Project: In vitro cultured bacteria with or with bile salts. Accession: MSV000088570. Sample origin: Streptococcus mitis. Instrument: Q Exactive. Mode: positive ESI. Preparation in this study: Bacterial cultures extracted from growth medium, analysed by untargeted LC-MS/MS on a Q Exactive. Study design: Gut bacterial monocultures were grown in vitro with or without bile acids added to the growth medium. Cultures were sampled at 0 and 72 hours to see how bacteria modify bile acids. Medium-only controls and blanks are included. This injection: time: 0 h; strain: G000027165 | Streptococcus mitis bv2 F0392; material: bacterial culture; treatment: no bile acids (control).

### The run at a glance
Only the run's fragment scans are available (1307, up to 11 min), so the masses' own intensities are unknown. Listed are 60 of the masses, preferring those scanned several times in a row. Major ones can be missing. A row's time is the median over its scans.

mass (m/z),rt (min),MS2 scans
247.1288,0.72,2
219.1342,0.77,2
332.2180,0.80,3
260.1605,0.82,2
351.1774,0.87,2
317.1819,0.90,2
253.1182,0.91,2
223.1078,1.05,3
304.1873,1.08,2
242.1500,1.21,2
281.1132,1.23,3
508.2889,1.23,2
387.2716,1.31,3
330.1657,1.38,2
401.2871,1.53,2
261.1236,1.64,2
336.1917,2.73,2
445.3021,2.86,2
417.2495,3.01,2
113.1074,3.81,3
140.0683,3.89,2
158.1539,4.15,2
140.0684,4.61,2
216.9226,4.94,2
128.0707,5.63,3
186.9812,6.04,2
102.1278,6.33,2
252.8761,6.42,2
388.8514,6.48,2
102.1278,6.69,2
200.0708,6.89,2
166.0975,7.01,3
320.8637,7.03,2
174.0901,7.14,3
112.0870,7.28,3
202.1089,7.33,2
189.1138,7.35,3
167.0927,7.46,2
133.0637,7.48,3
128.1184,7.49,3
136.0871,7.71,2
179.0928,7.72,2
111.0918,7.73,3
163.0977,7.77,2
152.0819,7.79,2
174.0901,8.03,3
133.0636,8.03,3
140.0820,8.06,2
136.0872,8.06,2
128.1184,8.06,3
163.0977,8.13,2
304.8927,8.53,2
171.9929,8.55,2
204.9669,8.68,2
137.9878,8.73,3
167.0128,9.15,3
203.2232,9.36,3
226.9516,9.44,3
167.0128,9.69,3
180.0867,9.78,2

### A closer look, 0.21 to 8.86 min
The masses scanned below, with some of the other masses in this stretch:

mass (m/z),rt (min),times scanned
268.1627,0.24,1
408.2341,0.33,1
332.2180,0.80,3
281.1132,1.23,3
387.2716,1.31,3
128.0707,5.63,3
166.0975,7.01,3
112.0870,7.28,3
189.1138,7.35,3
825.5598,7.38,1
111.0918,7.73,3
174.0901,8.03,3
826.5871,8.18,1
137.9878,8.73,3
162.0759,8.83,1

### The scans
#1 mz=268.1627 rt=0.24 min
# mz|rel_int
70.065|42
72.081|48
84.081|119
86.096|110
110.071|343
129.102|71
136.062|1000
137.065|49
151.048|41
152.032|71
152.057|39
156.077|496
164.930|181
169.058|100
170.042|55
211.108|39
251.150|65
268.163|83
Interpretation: Best ion formula, uncertain: C11H23N3NaO3+. Another ion of the same compound would help confirm this.

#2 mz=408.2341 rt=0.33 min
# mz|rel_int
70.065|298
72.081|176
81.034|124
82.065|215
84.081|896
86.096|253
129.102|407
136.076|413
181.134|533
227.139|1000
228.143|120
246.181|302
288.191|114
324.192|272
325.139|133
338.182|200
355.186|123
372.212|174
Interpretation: Ion C17H34N3O8+, likely [M+H]+ of C17H33N3O8; structure open. Confidence 0.75. Likely class: Carboxylic acids and derivatives.
Peak assignments: 70.065 C4H8N+; 72.081 C4H10N+; 81.034 C5H5O+; 82.065 C5H8N+; 84.081 C5H10N+; 86.096 C5H12N+; 129.102 C6H13N2O+; 136.076 C8H10NO+; 181.134 C10H17N2O+; 227.139 C11H19N2O3+ (loss of C6H15NO5); 246.181 C11H24N3O3+ (loss of C6H10O5); 288.191 C13H26N3O4+ (loss of C4H8O4); 324.192 C16H26N3O4+; 338.182 C14H28NO8+ (loss of C3H6N2); 355.186 C17H27N2O6+ (loss of 2 H2O + NH3); 372.212 C17H30N3O6+ (loss of 2 H2O)

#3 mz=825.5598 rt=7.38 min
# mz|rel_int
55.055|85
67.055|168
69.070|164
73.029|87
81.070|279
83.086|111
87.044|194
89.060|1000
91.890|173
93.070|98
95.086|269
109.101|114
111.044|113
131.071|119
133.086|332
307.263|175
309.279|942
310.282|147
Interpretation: Low-mass fragments fit 133.086 C6H13O3+, 131.071 C6H11O3+, 111.044 C6H7O2+, 109.101 C8H13+, 95.086 C7H11+, 93.070 C7H9+, 89.060 C4H9O2+, 87.044 C4H7O2+, 83.086 C6H11+, 81.070 C6H9+, 73.029 C3H5O2+, 69.070 C5H9+, 67.055 C5H7+.

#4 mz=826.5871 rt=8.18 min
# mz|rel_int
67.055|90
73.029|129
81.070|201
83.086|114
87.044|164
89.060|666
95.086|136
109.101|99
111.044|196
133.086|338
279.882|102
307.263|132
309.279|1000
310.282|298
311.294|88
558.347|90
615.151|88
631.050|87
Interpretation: Low-mass fragments fit 133.086 C6H13O3+, 111.044 C6H7O2+, 109.101 C8H13+, 95.086 C7H11+, 89.060 C4H9O2+, 87.044 C4H7O2+, 83.086 C6H11+, 81.070 C6H9+, 73.029 C3H5O2+, 67.055 C5H7+.

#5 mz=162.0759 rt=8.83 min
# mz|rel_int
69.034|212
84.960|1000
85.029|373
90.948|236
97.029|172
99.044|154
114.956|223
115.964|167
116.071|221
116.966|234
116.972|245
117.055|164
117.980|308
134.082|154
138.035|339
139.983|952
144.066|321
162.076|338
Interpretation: The ion is C6H12NO4+. Much of the strong signal is not assigned to this ion.

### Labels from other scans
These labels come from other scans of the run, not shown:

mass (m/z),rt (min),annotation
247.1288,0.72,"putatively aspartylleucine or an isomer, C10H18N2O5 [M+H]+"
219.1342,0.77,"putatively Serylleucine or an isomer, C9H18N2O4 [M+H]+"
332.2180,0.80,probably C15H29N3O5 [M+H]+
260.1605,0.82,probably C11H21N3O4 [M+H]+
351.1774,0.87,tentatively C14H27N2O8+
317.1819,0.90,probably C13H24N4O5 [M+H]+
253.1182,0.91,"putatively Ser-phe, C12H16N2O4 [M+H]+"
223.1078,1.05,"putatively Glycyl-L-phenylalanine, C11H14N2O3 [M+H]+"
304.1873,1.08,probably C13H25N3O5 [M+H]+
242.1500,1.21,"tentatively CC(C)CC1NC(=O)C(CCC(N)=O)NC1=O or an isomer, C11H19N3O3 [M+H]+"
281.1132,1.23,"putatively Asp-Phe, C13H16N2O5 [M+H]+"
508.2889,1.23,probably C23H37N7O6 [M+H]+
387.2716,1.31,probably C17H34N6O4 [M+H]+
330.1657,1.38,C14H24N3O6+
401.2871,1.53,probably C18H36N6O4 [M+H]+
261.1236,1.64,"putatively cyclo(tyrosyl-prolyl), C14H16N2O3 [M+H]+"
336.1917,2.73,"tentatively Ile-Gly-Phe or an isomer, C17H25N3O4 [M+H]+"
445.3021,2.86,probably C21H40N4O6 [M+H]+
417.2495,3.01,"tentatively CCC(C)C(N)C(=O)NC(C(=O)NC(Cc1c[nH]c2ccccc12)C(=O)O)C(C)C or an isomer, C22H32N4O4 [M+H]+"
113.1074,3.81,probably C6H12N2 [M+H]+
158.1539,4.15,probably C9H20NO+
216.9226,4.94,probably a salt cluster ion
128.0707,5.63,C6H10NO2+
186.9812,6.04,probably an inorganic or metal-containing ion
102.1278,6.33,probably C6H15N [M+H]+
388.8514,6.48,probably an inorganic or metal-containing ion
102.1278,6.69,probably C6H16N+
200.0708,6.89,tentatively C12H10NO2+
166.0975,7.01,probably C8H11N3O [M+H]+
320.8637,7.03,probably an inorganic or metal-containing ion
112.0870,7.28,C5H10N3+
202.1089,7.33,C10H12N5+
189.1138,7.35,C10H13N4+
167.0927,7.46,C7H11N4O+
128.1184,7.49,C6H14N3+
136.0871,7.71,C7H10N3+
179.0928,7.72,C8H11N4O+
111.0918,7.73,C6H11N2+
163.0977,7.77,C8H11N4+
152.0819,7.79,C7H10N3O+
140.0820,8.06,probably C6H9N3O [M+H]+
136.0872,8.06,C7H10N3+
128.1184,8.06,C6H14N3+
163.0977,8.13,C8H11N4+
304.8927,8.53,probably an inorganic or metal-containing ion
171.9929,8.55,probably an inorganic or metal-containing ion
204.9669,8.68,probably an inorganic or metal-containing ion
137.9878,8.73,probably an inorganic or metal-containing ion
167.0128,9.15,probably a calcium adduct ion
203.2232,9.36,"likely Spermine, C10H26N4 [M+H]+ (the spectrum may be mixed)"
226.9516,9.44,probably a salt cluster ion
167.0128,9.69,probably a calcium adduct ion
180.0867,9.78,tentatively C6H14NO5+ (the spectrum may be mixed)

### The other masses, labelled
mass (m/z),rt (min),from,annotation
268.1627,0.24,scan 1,tentatively C11H23N3NaO3+
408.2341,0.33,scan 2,probably C17H33N3O8 [M+H]+
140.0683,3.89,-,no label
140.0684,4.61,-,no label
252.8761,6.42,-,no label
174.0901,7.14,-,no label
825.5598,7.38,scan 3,no label
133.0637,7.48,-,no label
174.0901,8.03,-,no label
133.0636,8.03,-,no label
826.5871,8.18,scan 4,no label
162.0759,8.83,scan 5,probably C6H12NO4+ (the spectrum may be mixed)